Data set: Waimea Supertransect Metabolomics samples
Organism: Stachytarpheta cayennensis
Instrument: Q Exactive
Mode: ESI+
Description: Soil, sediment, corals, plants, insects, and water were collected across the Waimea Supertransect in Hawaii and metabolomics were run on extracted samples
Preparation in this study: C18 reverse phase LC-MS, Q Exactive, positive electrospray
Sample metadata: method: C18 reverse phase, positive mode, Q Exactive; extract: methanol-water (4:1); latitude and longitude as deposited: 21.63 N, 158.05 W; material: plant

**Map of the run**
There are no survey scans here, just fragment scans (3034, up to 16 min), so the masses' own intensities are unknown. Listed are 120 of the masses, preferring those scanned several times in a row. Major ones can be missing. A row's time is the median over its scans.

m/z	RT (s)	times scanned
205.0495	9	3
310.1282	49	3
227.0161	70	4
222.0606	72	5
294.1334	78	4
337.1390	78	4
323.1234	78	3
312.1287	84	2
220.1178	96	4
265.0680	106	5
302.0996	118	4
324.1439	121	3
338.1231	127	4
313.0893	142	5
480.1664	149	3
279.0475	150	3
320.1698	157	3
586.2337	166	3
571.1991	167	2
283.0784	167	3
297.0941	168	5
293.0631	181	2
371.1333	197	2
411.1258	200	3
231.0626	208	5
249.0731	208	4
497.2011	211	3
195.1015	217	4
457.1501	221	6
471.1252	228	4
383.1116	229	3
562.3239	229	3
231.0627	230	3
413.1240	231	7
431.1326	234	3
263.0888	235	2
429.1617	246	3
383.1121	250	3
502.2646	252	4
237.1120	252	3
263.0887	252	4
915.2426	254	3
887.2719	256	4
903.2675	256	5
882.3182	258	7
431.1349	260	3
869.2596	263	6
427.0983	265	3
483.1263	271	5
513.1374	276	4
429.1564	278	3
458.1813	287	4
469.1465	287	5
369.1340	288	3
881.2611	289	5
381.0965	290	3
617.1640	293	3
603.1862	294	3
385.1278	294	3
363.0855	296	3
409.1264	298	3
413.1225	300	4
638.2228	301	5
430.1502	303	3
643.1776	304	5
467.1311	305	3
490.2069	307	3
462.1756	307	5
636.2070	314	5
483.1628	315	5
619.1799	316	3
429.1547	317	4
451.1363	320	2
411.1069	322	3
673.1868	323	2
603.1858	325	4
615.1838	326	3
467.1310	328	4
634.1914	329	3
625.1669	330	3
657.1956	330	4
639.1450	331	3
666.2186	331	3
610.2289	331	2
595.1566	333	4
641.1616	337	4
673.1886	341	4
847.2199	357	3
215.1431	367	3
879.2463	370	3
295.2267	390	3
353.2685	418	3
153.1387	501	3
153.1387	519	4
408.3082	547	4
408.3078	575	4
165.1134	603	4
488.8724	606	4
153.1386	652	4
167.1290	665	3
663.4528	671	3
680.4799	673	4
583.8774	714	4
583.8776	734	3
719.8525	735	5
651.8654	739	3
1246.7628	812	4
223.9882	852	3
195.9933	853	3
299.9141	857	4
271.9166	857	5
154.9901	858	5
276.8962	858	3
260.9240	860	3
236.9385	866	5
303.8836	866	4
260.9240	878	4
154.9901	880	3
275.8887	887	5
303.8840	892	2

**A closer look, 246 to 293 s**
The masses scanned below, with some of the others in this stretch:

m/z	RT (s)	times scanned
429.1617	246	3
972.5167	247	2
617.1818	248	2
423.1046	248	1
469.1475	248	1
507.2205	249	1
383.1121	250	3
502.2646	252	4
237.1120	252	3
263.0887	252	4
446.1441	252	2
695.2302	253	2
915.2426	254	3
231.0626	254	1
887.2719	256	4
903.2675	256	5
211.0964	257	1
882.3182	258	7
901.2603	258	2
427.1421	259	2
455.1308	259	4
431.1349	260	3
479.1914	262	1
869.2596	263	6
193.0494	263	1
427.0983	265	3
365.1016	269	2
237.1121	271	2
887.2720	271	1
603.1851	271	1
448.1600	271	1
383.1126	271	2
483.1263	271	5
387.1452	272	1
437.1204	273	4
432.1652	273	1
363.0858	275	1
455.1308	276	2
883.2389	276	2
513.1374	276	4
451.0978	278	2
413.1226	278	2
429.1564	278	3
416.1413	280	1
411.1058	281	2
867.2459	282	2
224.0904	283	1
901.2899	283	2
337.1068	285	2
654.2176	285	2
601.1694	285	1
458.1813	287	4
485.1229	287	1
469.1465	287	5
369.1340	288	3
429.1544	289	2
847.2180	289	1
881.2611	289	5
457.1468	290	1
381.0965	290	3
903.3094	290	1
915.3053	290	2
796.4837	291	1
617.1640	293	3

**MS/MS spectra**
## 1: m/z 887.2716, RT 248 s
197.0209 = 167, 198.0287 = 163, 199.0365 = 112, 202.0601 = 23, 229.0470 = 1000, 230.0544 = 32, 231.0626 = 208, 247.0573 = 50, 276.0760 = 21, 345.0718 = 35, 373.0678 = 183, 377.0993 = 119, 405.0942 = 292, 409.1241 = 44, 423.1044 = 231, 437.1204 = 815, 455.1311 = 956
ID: Tentative composition C44H48NaO18+.
Peak assignments:
- 197.0209: C10H6NaO3+
- 198.0287: C10H7NaO3+•
- 199.0365: C10H8NaO3+
- 229.0470: C11H10NaO4+
- 231.0626: C11H12NaO4+
- 247.0573: C11H12NaO5+
- 373.0678: C20H14NaO6+
- 377.0993: C20H18NaO6+
- 405.0942: C21H18NaO7+
- 409.1241: C30H17O2+
- 437.1204: C22H22NaO8+
- 455.1311: C22H24NaO9+

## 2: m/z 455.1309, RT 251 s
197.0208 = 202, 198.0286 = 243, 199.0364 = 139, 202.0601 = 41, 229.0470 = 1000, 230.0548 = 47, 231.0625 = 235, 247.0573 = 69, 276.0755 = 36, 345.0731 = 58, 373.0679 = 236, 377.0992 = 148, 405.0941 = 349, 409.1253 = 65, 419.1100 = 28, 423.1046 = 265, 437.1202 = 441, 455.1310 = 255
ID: Tentative composition C22H24NaO9+.
Peak assignments:
- 197.0208: C10H6NaO3+
- 198.0286: C10H7NaO3+•
- 199.0364: C10H8NaO3+
- 229.0470: C11H10NaO4+
- 231.0625: C11H12NaO4+
- 247.0573: C11H12NaO5+
- 377.0992: C20H18NaO6+ loss of C2H6O3
- 409.1253: C21H22NaO7+ loss of CH2O2
- 423.1046: C21H20NaO8+ loss of CH4O
- 437.1202: C22H22NaO8+ loss of H2O
- 455.1310: C22H24NaO9+ precursor

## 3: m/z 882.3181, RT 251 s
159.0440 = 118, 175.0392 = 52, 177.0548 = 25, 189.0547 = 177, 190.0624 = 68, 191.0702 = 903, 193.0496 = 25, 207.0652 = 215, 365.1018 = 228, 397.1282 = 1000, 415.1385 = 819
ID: Likely formula C22H24O9 ([2M+NH4]+, ion C44H52NO18+). Another ion of the same compound would help confirm this.
Peak assignments:
- 159.0440: C10H7O2+
- 175.0392: C10H7O3+
- 189.0547: C11H9O3+
- 191.0702: C11H11O3+
- 207.0652: C11H11O4+
- 365.1018: C21H17O6+
- 397.1282: C22H21O7+
- 415.1385: C22H23O8+

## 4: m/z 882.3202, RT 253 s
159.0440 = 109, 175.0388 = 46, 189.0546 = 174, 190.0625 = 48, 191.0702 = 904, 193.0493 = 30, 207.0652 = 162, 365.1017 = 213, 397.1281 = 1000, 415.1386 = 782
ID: Tentative composition C44H52NO18+. Another ion of the same compound would help confirm this.
Peak assignments:
- 159.0440: C10H7O2+
- 175.0388: C10H7O3+
- 189.0546: C11H9O3+
- 191.0702: C11H11O3+
- 207.0652: C11H11O4+
- 365.1017: C21H17O6+
- 397.1281: C22H21O7+
- 415.1386: C22H23O8+

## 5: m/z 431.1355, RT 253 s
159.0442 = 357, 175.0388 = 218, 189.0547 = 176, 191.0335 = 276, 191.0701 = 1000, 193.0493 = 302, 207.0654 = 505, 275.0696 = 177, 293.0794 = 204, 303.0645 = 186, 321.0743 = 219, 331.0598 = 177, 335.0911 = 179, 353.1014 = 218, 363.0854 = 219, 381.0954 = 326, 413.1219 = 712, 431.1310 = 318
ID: Probably not a sample metabolite as such: calcium adduct ion, CaC16H27N2O9+.

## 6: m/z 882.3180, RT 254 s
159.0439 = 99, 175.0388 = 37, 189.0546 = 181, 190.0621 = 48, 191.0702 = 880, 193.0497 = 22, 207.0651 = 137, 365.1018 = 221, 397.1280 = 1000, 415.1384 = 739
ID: Tentative composition C44H52NO18+. Another ion of the same compound would help confirm this.
Peak assignments:
- 159.0439: C10H7O2+
- 189.0546: C11H9O3+
- 191.0702: C11H11O3+
- 207.0651: C11H11O4+
- 365.1018: C21H17O6+
- 397.1280: C22H21O7+
- 415.1384: C22H23O8+

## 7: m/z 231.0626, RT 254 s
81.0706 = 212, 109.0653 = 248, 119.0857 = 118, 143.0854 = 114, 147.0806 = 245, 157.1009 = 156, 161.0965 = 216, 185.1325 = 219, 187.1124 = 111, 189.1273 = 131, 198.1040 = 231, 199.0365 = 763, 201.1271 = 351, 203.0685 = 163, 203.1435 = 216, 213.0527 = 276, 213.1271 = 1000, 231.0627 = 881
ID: Likely formula C11H12O4 ([M+Na]+, ion C11H12NaO4+).

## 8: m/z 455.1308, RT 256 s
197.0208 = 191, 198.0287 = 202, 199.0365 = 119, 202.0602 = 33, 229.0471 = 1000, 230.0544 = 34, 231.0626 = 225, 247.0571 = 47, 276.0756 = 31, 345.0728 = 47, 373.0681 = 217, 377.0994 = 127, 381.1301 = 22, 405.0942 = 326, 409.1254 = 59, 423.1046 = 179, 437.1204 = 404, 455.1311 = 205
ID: Tentative composition C22H24NaO9+.
Peak assignments:
- 197.0208: C10H6NaO3+
- 198.0287: C10H7NaO3+•
- 199.0365: C10H8NaO3+
- 229.0471: C11H10NaO4+
- 231.0626: C11H12NaO4+
- 377.0994: C20H18NaO6+ loss of C2H6O3
- 409.1254: C21H22NaO7+ loss of CH2O2
- 423.1046: C21H20NaO8+ loss of CH4O
- 437.1204: C22H22NaO8+ loss of H2O
- 455.1311: C22H24NaO9+ precursor

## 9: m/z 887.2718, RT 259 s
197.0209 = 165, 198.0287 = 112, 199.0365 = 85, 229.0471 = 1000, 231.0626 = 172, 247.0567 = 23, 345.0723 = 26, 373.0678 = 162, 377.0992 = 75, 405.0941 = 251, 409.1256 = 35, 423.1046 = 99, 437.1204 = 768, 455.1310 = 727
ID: Appears at about the same time as scan 3, and together they fit one molecule, C22H24O9, as [2M+NH4]+ there and [2M+Na]+ here. So this ion is probably C44H48NaO18+.
Peak assignments:
- 197.0209: C10H6NaO3+
- 198.0287: C10H7NaO3+•
- 199.0365: C10H8NaO3+
- 229.0471: C11H10NaO4+
- 231.0626: C11H12NaO4+
- 373.0678: C20H14NaO6+
- 377.0992: C20H18NaO6+
- 405.0941: C21H18NaO7+
- 423.1046: C21H20NaO8+
- 437.1204: C22H22NaO8+
- 455.1310: C22H24NaO9+

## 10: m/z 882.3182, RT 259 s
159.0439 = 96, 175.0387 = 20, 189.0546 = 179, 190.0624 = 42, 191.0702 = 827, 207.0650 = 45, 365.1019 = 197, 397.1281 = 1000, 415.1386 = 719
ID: Tentative composition C44H52NO18+. Another ion of the same compound would help confirm this.
Peak assignments:
- 159.0439: C10H7O2+
- 189.0546: C11H9O3+
- 191.0702: C11H11O3+
- 207.0650: C11H11O4+
- 365.1019: C21H17O6+
- 397.1281: C22H21O7+
- 415.1386: C22H23O8+

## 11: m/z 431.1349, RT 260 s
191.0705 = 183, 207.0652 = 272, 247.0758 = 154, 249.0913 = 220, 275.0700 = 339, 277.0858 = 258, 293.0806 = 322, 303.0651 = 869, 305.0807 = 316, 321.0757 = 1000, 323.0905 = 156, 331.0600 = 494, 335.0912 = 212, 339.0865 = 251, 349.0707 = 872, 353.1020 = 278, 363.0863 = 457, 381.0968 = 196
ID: Likely formula C22H22O9 ([M+H]+, ion C22H23O9+).
Peak assignments:
- 191.0705: C11H11O3+
- 207.0652: C11H11O4+
- 247.0758: C17H11O2+ loss of C5H12O7
- 249.0913: C17H13O2+ loss of C5H10O7
- 277.0858: C18H13O3+ loss of C4H10O6
- 293.0806: C18H13O4+ loss of C4H10O5
- 303.0651: C19H11O4+
- 305.0807: C19H13O4+
- 321.0757: C19H13O5+
- 331.0600: C20H11O5+
- 335.0912: C20H15O5+
- 339.0865: C19H15O6+ loss of C3H8O3
- 349.0707: C20H13O6+
- 353.1020: C20H17O6+ loss of C2H6O3
- 363.0863: C21H15O6+
- 381.0968: C21H17O7+

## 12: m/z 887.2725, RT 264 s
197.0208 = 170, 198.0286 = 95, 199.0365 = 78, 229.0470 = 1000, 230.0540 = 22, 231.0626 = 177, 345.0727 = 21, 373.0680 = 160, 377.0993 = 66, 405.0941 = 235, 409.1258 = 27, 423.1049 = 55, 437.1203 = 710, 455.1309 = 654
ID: This mass peaks at the same time as that of scan 3, and together they fit one molecule, C22H24O9, as [2M+NH4]+ there and [2M+Na]+ here. So this ion is probably C44H48NaO18+.
Peak assignments:
- 197.0208: C10H6NaO3+
- 199.0365: C10H8NaO3+
- 229.0470: C11H10NaO4+
- 231.0626: C11H12NaO4+
- 373.0680: C20H14NaO6+
- 377.0993: C20H18NaO6+
- 405.0941: C21H18NaO7+
- 423.1049: C21H20NaO8+
- 437.1203: C22H22NaO8+
- 455.1309: C22H24NaO9+

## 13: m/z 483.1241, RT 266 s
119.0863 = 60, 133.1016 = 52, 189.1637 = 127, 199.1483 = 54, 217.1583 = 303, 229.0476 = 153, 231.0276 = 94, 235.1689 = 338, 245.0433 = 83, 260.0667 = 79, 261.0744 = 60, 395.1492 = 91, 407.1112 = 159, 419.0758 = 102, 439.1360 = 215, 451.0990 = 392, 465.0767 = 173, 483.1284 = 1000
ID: Likely formula C23H24O10 ([M+Na]+, ion C23H24NaO10+).
Peak assignments:
- 119.0863: C9H11+
- 133.1016: C10H13+
- 199.1483: C15H19+
- 217.1583: C15H21O+
- 229.0476: C11H10NaO4+
- 231.0276: C10H8NaO5+
- 245.0433: C11H10NaO5+
- 260.0667: C12H13NaO5+•
- 261.0744: C12H14NaO5+
- 407.1112: C21H20NaO7+ loss of C2H4O3
- 439.1360: C22H24NaO8+ loss of CO2
- 483.1284: C23H24NaO10+ precursor

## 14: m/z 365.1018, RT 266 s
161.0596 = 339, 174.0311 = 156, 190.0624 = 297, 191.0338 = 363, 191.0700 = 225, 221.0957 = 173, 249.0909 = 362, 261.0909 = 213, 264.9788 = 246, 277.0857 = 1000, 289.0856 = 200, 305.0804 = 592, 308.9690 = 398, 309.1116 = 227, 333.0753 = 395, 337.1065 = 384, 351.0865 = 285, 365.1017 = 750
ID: Ion formula C21H17O6+; adduct and structure open.
Peak assignments:
- 161.0596: C10H9O2+
- 174.0311: C10H6O3+•
- 190.0624: C11H10O3+•
- 191.0338: C10H7O4+ loss of C11H10O2
- 191.0700: C11H11O3+ loss of C10H6O3
- 221.0957: C16H13O+ loss of C5H4O5
- 249.0909: C17H13O2+ loss of C4H4O4
- 261.0909: C18H13O2+ loss of C3H4O4
- 277.0857: C18H13O3+ loss of C3H4O3
- 289.0856: C19H13O3+ loss of C2H4O3
- 333.0753: C20H13O5+ loss of CH4O
- 351.0865: C20H15O6+ loss of CH2
- 365.1017: C21H17O6+ precursor

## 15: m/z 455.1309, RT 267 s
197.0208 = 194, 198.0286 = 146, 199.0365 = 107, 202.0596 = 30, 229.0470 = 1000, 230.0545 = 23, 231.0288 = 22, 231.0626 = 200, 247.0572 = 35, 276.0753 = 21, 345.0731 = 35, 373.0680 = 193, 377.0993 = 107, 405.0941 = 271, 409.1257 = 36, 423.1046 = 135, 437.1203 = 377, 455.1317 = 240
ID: Tentative composition C22H24NaO9+.
Peak assignments:
- 197.0208: C10H6NaO3+
- 198.0286: C10H7NaO3+•
- 199.0365: C10H8NaO3+
- 229.0470: C11H10NaO4+
- 231.0626: C11H12NaO4+
- 377.0993: C20H18NaO6+ loss of C2H6O3
- 423.1046: C21H20NaO8+ loss of CH4O
- 437.1203: C22H22NaO8+ loss of H2O
- 455.1317: C22H24NaO9+ precursor

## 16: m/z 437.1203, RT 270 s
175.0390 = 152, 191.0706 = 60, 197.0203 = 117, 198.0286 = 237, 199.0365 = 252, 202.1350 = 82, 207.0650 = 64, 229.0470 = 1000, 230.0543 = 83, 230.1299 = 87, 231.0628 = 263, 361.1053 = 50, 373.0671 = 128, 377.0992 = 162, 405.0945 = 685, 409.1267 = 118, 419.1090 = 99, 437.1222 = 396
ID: Likely formula C22H22O8 ([M+Na]+, ion C22H22NaO8+).
Peak assignments:
- 175.0390: C10H7O3+
- 191.0706: C11H11O3+
- 198.0286: C10H7NaO3+•
- 199.0365: C10H8NaO3+
- 207.0650: C11H11O4+
- 229.0470: C11H10NaO4+
- 231.0628: C11H12NaO4+
- 361.1053: C20H18NaO5+ loss of C2H4O3
- 377.0992: C20H18NaO6+ loss of C2H4O2
- 405.0945: C21H18NaO7+ loss of CH4O
- 409.1267: C21H22NaO7+ loss of CO
- 437.1222: C22H22NaO8+ precursor

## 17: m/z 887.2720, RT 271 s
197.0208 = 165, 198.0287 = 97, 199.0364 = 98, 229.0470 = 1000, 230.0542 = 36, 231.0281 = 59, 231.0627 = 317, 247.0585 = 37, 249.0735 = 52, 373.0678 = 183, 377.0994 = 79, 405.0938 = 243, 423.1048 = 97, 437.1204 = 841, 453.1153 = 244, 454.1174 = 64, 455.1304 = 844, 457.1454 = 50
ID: Tentative composition C44H48NaO18+.
Peak assignments:
- 197.0208: C10H6NaO3+
- 199.0364: C10H8NaO3+
- 229.0470: C11H10NaO4+
- 231.0627: C11H12NaO4+
- 249.0735: C11H14NaO5+
- 373.0678: C20H14NaO6+
- 377.0994: C20H18NaO6+
- 423.1048: C21H20NaO8+
- 437.1204: C22H22NaO8+
- 453.1153: C22H22NaO9+
- 457.1454: C31H21O4+

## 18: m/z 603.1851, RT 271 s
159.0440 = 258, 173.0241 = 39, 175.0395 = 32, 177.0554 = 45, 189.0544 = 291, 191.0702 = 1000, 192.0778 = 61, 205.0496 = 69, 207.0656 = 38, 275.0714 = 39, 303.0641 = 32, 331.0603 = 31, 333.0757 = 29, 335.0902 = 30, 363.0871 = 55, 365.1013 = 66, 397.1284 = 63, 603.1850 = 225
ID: Tentative composition C31H32NaO11+. A better scan would help confirm this.
Peak assignments:
- 159.0440: C10H7O2+
- 177.0554: C10H9O3+
- 189.0544: C11H9O3+
- 191.0702: C11H11O3+
- 205.0496: C11H9O4+
- 363.0871: C21H15O6+
- 365.1013: C19H18NaO6+
- 397.1284: C22H21O7+
- 603.1850: C31H32NaO11+ precursor

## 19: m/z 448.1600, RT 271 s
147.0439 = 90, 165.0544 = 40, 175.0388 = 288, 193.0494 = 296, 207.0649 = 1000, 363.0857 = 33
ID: Tentative composition C22H26NO9+.
Peak assignments:
- 147.0439: C9H7O2+
- 175.0388: C10H7O3+
- 193.0494: C10H9O4+
- 207.0649: C11H11O4+

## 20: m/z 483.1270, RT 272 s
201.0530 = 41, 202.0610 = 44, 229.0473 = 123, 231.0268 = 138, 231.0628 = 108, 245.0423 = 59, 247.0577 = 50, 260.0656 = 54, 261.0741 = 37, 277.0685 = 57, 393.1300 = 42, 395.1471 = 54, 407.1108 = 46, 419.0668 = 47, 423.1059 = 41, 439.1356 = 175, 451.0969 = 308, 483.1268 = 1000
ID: Likely formula C23H24O10 ([M+Na]+, ion C23H24NaO10+). A better scan would help confirm this.
Peak assignments:
- 201.0530: C10H10NaO3+
- 202.0610: C10H11NaO3+•
- 229.0473: C11H10NaO4+
- 231.0268: C10H8NaO5+
- 231.0628: C11H12NaO4+
- 245.0423: C11H10NaO5+
- 247.0577: C11H12NaO5+
- 260.0656: C12H13NaO5+•
- 261.0741: C12H14NaO5+
- 277.0685: C12H14NaO6+
- 395.1471: C21H24NaO6+ loss of C2O4
- 407.1108: C21H20NaO7+ loss of C2H4O3
- 423.1059: C21H20NaO8+ loss of C2H4O2
- 483.1268: C23H24NaO10+ precursor

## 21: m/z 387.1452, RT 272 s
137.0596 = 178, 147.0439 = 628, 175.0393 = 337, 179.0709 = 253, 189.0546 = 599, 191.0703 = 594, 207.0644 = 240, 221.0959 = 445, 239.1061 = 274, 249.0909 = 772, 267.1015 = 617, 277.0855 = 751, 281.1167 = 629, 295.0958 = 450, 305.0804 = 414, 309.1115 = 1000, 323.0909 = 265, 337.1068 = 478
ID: Tentative composition C21H23O7+.
Ranked candidates for C21H22O7 [M+H]+:
- C=C1C(=O)C23CC1(OC)CCC2C12C=CC(=O)C(C)(C(=O)O1)C2C3C(=O)OC (0.14)
- not listed (0.86)
Peak assignments:
- 137.0596: C8H9O2+
- 147.0439: C9H7O2+
- 175.0393: C10H7O3+
- 179.0709: C10H11O3+
- 189.0546: C11H9O3+ loss of C10H14O4
- 191.0703: C11H11O3+ loss of C10H12O4
- 221.0959: C16H13O+ loss of C5H10O6
- 249.0909: C17H13O2+ loss of C4H10O5
- 267.1015: C17H15O3+ loss of C4H8O4
- 277.0855: C18H13O3+
- 305.0804: C19H13O4+
- 337.1068: C20H17O5+

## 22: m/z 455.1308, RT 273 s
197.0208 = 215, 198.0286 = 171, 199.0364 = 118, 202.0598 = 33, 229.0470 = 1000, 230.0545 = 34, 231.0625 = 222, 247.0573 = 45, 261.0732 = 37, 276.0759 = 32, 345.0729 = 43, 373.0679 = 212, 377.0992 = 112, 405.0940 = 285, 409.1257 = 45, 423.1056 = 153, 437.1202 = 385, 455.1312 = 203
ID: Tentative composition C22H24NaO9+.
Peak assignments:
- 197.0208: C10H6NaO3+
- 198.0286: C10H7NaO3+•
- 199.0364: C10H8NaO3+
- 229.0470: C11H10NaO4+
- 231.0625: C11H12NaO4+
- 247.0573: C11H12NaO5+
- 377.0992: C20H18NaO6+ loss of C2H6O3
- 409.1257: C21H22NaO7+ loss of CH2O2
- 423.1056: C21H20NaO8+ loss of CH4O
- 437.1202: C22H22NaO8+ loss of H2O
- 455.1312: C22H24NaO9+ precursor

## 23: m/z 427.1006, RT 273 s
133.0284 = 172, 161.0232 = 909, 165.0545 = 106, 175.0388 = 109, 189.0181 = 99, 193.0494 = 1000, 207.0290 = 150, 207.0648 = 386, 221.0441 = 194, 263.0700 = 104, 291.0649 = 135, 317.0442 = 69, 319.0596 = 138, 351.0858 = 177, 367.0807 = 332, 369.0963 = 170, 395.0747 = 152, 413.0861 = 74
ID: Neutral losses: CH4O to 395.0747, C2H4O2 to 367.0807.

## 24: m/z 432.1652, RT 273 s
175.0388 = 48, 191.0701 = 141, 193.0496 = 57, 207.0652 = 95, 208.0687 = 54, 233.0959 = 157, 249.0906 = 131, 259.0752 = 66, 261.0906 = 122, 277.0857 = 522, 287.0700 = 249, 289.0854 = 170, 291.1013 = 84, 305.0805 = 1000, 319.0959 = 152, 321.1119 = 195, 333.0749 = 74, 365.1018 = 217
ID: Ion formula C22H26NO8+; adduct and structure open. Another ion of the same compound would help confirm this.
Peak assignments:
- 175.0388: C10H7O3+
- 191.0701: C11H11O3+
- 193.0496: C10H9O4+
- 207.0652: C11H11O4+
- 233.0959: C17H13O+ loss of C5H13NO7
- 249.0906: C17H13O2+ loss of C5H13NO6
- 287.0700: C19H11O3+
- 291.1013: C19H15O3+
- 305.0805: C19H13O4+
- 321.1119: C20H17O4+
- 365.1018: C21H17O6+

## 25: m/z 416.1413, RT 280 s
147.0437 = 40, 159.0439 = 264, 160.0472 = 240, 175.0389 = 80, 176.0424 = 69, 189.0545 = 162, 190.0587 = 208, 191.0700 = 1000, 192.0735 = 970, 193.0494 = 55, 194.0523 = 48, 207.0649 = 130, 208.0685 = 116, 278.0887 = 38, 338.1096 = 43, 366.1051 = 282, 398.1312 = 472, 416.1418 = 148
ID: Neutral losses: H2O to 398.1312.

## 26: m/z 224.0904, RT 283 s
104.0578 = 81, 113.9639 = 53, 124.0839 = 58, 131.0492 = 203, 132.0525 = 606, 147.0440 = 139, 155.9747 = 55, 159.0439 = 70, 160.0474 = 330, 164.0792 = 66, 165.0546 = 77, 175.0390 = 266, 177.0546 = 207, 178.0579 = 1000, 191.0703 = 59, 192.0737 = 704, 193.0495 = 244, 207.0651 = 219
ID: Neutral losses: NH3 to 207.0651, CH5N to 193.0495.

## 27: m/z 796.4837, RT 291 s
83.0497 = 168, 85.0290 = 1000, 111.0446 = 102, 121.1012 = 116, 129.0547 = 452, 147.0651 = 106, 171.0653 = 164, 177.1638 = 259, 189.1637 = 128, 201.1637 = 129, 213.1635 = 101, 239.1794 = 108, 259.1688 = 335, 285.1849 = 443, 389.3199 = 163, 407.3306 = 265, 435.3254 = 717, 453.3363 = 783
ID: Likely formula C42H66O13 ([M+NH4]+, ion C42H70NO13+). Class: Prenol lipids.
Peak assignments:
- 83.0497: C5H7O+
- 85.0290: C4H5O2+
- 111.0446: C6H7O2+
- 121.1012: C9H13+
- 129.0547: C6H9O3+
- 147.0651: C6H11O4+
- 171.0653: C8H11O4+
- 177.1638: C13H21+
- 189.1637: C14H21+
- 201.1637: C15H21+
- 213.1635: C16H21+
- 239.1794: C18H23+
- 259.1688: C17H23O2+
- 285.1849: C19H25O2+
- 389.3199: C29H41+
- 407.3306: C29H43O+
- 435.3254: C30H43O2+
- 453.3363: C30H45O3+

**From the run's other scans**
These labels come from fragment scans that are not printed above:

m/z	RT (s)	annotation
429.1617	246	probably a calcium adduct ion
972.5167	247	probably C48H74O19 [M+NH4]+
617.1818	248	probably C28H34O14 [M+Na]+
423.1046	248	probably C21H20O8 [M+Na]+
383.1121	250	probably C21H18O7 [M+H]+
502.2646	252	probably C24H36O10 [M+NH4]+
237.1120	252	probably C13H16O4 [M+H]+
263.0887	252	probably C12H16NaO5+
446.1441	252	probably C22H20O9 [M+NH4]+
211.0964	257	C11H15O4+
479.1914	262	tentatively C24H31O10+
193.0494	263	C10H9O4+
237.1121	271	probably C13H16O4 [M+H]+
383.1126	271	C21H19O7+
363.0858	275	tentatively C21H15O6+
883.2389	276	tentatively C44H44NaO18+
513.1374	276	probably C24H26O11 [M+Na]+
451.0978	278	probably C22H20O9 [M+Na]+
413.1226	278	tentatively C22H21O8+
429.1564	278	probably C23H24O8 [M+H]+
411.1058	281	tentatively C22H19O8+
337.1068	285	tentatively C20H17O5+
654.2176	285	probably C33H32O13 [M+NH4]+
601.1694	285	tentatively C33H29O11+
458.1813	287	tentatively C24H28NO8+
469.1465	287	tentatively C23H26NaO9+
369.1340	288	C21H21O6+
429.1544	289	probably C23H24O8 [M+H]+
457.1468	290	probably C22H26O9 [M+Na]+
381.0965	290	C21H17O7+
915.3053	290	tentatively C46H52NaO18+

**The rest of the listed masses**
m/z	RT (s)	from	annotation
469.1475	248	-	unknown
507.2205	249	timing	probably [M+Na]+ of the molecule that gives 502.2646 (C24H36O10)
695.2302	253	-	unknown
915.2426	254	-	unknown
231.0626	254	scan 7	probably C11H12O4 [M+Na]+
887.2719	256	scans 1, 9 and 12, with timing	probably [2M+Na]+ of the molecule that gives 882.3182 (C22H24O9)
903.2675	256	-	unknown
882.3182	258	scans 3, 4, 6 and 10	probably C22H24O9 [2M+NH4]+
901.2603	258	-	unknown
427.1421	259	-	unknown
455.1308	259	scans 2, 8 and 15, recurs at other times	tentatively C22H24NaO9+ (perhaps background, or a peak's tail)
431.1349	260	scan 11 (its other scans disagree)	probably C22H22O9 [M+H]+
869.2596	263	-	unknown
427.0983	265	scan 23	unknown
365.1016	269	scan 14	C21H17O6+
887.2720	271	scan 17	tentatively C44H48NaO18+
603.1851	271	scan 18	tentatively C31H32NaO11+
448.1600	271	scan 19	tentatively C22H26NO9+
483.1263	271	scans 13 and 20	probably C23H24O10 [M+Na]+
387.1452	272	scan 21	tentatively C21H23O7+
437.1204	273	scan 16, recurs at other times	probably C22H22O8 [M+Na]+ (perhaps background, or a peak's tail)
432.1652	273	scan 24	probably C22H26NO8+
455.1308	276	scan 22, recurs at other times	tentatively C22H24NaO9+ (perhaps background, or a peak's tail)
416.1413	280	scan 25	unknown
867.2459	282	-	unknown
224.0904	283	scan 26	unknown
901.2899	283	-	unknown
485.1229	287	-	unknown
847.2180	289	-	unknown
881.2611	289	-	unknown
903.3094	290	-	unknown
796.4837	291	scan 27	probably C42H66O13 [M+NH4]+
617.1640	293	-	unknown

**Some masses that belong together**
- At 252 s, 2 masses probably come from one molecule, C24H36O10: 502.2646 [M+NH4]+ and 507.2205 [M+Na]+.
- At 258 s, 2 masses probably come from one molecule, C22H24O9: 882.3182 [2M+NH4]+ and 887.2719 [2M+Na]+.